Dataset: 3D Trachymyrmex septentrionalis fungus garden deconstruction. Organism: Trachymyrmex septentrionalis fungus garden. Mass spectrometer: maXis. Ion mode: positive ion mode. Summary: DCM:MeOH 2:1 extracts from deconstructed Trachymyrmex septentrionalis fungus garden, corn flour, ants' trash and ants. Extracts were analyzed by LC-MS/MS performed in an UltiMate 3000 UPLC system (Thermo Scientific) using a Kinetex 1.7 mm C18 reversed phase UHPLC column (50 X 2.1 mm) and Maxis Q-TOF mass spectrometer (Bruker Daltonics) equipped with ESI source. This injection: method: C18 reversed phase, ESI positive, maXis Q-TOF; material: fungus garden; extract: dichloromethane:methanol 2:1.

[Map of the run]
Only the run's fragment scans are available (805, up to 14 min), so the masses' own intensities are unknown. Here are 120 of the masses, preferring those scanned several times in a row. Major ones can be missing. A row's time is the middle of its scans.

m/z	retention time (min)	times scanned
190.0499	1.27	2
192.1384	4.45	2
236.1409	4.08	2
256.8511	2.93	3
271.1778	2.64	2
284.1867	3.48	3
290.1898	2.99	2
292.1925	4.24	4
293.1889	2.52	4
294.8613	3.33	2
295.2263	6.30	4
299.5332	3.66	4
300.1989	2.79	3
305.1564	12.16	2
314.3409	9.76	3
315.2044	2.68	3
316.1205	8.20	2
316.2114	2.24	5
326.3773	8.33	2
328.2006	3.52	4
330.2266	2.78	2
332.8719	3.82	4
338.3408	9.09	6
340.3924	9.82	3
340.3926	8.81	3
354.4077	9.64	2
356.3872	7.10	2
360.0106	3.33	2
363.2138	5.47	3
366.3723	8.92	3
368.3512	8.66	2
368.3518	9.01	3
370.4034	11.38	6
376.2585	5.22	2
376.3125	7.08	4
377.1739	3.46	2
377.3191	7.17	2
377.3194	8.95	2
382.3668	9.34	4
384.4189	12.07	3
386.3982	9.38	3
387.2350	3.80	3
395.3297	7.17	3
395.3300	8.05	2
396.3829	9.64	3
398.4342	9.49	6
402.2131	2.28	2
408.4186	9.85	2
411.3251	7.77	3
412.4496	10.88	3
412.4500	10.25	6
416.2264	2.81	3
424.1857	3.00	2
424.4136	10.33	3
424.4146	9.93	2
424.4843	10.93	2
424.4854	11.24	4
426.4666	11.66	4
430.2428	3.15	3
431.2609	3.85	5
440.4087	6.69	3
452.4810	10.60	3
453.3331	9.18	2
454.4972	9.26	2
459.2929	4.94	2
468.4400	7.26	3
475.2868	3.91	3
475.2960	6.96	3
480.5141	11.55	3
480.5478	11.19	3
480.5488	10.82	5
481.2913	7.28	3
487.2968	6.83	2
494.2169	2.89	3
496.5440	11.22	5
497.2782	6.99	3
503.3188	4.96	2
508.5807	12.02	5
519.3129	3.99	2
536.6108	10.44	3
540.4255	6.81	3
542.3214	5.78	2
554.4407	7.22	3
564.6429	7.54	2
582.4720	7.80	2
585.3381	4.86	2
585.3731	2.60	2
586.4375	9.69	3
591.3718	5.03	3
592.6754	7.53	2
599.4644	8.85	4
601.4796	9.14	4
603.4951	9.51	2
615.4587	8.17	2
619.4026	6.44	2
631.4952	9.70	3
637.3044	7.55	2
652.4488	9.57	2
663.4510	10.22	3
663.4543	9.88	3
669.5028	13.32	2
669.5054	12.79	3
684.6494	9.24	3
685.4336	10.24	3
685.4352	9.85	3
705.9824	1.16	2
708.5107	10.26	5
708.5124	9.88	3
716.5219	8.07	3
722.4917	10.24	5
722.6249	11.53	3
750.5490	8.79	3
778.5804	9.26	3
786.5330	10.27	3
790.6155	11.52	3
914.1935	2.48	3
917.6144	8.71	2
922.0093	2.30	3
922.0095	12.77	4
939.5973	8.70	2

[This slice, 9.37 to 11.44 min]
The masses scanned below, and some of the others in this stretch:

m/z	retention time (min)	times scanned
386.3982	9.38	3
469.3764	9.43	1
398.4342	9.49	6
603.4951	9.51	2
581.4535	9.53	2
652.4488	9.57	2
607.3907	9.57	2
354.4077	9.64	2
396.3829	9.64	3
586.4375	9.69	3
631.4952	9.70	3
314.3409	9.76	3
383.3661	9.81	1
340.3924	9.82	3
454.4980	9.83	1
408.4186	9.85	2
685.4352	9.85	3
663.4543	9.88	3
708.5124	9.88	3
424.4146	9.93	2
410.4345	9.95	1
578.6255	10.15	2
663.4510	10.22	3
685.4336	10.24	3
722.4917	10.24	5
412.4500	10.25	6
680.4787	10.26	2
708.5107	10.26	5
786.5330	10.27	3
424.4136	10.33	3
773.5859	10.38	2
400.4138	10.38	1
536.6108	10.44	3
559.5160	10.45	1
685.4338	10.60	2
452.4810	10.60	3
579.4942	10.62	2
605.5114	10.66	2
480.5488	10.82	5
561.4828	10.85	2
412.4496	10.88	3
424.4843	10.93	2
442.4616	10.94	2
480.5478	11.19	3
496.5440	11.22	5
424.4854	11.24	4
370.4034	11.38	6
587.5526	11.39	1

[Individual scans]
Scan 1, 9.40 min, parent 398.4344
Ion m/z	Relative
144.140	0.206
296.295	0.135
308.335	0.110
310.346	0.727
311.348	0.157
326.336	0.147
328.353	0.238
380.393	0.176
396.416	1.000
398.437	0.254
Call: Tentative composition C26H56NO+. This scan alone may not settle the call.

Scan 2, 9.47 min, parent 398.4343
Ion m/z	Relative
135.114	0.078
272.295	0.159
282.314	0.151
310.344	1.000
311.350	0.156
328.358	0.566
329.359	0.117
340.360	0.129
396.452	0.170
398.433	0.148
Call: Tentative composition C26H56NO+.

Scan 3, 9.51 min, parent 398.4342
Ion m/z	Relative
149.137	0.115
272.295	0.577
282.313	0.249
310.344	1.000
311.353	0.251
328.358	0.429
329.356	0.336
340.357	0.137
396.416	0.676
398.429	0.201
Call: Tentative composition C26H56NO+. This scan alone may not settle the call.

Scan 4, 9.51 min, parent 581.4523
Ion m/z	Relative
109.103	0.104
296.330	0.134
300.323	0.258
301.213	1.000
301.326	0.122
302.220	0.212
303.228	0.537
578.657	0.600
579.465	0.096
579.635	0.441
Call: Ion formula C36H62NaO4+; adduct and structure open. This scan alone may not settle the call.

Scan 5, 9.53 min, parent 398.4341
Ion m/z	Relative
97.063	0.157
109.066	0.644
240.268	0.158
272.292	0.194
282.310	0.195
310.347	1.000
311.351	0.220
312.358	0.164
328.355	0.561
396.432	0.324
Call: Tentative composition C26H56NO+.

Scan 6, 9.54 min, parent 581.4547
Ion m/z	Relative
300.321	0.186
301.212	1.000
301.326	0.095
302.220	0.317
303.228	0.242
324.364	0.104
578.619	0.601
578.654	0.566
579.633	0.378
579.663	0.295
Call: Tentative composition C36H62NaO4+. Much of the strong signal is not assigned to this ion.

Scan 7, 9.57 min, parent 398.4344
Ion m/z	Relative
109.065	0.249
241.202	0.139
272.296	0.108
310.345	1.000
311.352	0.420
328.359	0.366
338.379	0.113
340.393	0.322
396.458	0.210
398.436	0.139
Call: Tentative composition C26H56NO+.

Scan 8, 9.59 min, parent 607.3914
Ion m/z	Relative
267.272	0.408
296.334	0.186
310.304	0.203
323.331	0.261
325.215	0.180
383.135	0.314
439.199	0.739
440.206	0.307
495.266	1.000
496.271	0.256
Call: Tentative composition C38H56O4P+. This scan alone may not settle the call.

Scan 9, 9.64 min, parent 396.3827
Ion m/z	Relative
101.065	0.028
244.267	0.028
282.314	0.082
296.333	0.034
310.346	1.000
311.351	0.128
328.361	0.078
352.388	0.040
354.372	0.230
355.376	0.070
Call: Mass differences fit C2H2O to 354.372. Tentative composition C25H50NO2+. This scan alone may not settle the call. (p = 0.90)

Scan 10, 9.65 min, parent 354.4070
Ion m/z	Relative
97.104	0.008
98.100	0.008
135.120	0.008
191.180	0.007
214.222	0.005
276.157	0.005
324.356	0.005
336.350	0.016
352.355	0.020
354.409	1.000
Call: Tentative composition C24H52N+. This scan alone may not settle the call.

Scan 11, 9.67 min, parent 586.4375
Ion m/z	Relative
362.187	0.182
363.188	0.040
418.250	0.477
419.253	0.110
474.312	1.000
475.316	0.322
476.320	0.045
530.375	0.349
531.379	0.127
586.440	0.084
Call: Mass differences fit C4H8 to 530.375. Ion C36H61NO3P+, likely [M+H]+ of C36H60NO3P; structure open. (p = 0.83). Likely class: Benzene and substituted derivatives.
Possible structures for C36H60NO3P [M+H]+ (probability): 0.11 CCCCN(CCCC)P(=O)(Oc1ccc(C(C)(C)C)cc1C(C)(C)C)Oc1ccc(C(C)(C)C)cc1C(C)(C)C (in silico) | 0.03 CC(C)(C)c1cc(C(C)(C)C)c(OP(N)(=O)Oc2c(C(C)(C)C)cc(C(C)(C)C)cc2C(C)(C)C)c(C(C)(C)C)c1 (in silico) | 0.86 something else

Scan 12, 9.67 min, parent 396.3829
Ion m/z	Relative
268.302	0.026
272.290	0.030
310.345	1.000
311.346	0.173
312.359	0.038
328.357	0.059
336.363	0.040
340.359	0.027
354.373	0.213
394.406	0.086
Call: Mass differences fit C2H2O to 354.373. Tentative composition C25H50NO2+. This scan alone may not settle the call.

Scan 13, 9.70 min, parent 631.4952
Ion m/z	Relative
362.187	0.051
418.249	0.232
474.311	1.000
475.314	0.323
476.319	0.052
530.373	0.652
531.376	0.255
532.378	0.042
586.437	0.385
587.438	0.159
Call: Tentative composition C37H68NaO6+. This scan alone may not settle the call. Much of the strong signal is not assigned to this ion.

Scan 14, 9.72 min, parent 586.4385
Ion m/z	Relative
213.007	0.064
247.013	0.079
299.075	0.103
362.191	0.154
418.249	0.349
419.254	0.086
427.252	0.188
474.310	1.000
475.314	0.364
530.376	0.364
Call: Mass differences fit C4H8 to 530.376. Tentative composition C36H61NO3P+. This scan alone may not settle the call.

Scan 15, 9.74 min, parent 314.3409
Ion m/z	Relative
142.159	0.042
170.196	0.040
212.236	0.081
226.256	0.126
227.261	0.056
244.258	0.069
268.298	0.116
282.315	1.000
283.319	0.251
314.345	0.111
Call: Mass differences fit CH4O to 282.315. Tentative composition C20H44NO+. This scan alone may not settle the call. (p = 0.80)

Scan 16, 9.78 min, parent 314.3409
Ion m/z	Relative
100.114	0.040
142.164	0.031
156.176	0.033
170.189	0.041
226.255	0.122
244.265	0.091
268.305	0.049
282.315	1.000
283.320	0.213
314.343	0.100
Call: Mass differences fit CH4O to 282.315. Tentative composition C20H44NO+. This scan alone may not settle the call. (p = 0.80)

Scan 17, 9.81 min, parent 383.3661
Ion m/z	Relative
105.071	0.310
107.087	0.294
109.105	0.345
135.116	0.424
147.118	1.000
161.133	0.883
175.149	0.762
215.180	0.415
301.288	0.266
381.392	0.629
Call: Ion formula C28H47+; adduct and structure open. (p = 0.94). Likely class: Steroids and steroid derivatives.
Possible structures for C28H46 [M+H]+ (probability): 0.10 C=C1CCC2(C)C(=CCC3C2CCC2(C)C(C(C)CCCC(C)C)CCC32)C1 | 0.04 CC(C)CCCC(C)C12CCC3C4CC=C5CC(C)CCC5(C)C4CCC31C2 | 0.03 CC(C)CCCC(C)C1CCC2C3CC=C4CC(C)CCC4(C)C3=CCC12C | 0.03 C=C(CCC(C)C1CCC2C3CCC4=CCCCC4(C)C3CCC12C)C(C)C | 0.80 something else

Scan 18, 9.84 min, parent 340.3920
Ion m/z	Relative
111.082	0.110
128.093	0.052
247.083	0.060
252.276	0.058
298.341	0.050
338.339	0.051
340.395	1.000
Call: Tentative composition C23H50N+. This scan alone may not settle the call.

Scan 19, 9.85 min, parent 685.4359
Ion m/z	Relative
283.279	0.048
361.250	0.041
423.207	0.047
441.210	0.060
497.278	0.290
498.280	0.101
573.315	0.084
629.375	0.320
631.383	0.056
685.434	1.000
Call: Mass differences fit C4H8 to 629.375. Likely Tris(2,4-di-tert-butylphenyl)phosphate, CC(C)(C)c1ccc(OP(=O)(Oc2ccc(C(C)(C)C)cc2C(C)(C)C)Oc2ccc(C(C)(C)C)cc2C(C)(C)C)c(C(C)(C)C)c1 (C42H63O4P, [M+Na]+). (p = 0.80) Likely class: Organic phosphoric acids and derivatives. This ion alone may not settle the call.

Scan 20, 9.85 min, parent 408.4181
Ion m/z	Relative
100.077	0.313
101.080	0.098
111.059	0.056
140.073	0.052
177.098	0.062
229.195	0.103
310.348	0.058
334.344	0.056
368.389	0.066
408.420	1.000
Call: Tentative composition C27H54NO+. This scan alone may not settle the call.

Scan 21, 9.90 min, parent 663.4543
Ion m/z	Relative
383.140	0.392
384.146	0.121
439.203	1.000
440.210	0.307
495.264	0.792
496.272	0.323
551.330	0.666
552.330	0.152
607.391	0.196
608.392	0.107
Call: Appears at about the same time as scan 19, and together they fit one molecule, C42H63O4P, as [M+Na]+ there and [M+H]+ here. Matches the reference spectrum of Tris(2,4-di-tert-butylphenyl)phosphate. Formula C42H63O4P, ion [M+H]+, structure CC(C)(C)c1ccc(OP(=O)(Oc2ccc(C(C)(C)C)cc2C(C)(C)C)Oc2ccc(C(C)(C)C)cc2C(C)(C)C)c(C(C)(C)C)c1.

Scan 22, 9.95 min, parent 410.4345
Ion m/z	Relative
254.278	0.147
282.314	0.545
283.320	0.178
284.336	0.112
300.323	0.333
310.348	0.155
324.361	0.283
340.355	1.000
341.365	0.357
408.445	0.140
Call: Tentative composition C27H56NO+. This scan alone may not settle the call.

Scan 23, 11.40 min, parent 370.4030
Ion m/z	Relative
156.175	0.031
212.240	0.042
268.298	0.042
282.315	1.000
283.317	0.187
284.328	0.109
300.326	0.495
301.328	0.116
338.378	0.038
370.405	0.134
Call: Ion formula C24H52NO+; adduct and structure open. (p = 0.99)

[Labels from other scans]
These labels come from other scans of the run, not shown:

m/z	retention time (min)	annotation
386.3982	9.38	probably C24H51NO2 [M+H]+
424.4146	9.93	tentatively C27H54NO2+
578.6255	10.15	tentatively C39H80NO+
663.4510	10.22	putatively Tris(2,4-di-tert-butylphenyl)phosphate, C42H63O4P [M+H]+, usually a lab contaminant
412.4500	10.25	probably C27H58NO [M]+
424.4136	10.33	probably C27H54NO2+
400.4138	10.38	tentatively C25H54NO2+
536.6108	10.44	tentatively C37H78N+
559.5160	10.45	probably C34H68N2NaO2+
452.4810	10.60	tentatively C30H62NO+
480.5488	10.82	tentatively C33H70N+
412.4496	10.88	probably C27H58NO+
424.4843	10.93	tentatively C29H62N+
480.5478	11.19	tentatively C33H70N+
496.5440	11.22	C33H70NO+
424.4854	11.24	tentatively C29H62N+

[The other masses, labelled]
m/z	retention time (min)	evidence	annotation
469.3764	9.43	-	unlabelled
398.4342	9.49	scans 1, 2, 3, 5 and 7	tentatively C26H56NO+
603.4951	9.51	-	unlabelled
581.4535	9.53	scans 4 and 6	probably C36H62NaO4+
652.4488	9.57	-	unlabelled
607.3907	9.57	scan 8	tentatively C38H56O4P+
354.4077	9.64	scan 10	tentatively C24H52N+
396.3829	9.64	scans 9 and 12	tentatively C25H50NO2+
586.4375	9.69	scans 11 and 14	probably C36H60NO3P [M+H]+
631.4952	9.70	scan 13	tentatively C37H68NaO6+ (the spectrum may be mixed)
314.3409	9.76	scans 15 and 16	tentatively C20H44NO+
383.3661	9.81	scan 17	C28H47+
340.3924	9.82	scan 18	tentatively C23H50N+
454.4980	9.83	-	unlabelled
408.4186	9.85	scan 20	tentatively C27H54NO+
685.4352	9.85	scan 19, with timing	probably [M+Na]+ of the molecule that gives 663.4543 (putatively Tris(2,4-di-tert-butylphenyl)phosphate), usually a lab contaminant
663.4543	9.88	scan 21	putatively Tris(2,4-di-tert-butylphenyl)phosphate, C42H63O4P [M+H]+, usually a lab contaminant
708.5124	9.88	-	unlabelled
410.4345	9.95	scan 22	tentatively C27H56NO+
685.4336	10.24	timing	probably [M+Na]+ of the molecule that gives 663.4510 (putatively Tris(2,4-di-tert-butylphenyl)phosphate), usually a lab contaminant
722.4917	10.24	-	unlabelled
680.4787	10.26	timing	probably [M+NH4]+ of the molecule that gives 663.4510 (putatively Tris(2,4-di-tert-butylphenyl)phosphate), usually a lab contaminant
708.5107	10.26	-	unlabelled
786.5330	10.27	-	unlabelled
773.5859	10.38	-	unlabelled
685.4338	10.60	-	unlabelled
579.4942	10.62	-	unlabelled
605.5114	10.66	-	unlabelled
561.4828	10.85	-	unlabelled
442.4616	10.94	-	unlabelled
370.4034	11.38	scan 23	C24H52NO+
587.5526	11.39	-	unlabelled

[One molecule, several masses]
- At 9.88 min, 2 masses probably come from one molecule, putatively Tris(2,4-di-tert-butylphenyl)phosphate (C42H63O4P), usually a lab contaminant: 663.4543 [M+H]+ and 685.4352 [M+Na]+.
- At 10.22 min, 3 masses probably come from one molecule, putatively Tris(2,4-di-tert-butylphenyl)phosphate (C42H63O4P), usually a lab contaminant: 663.4510 [M+H]+, 685.4336 [M+Na]+ and 680.4787 [M+NH4]+.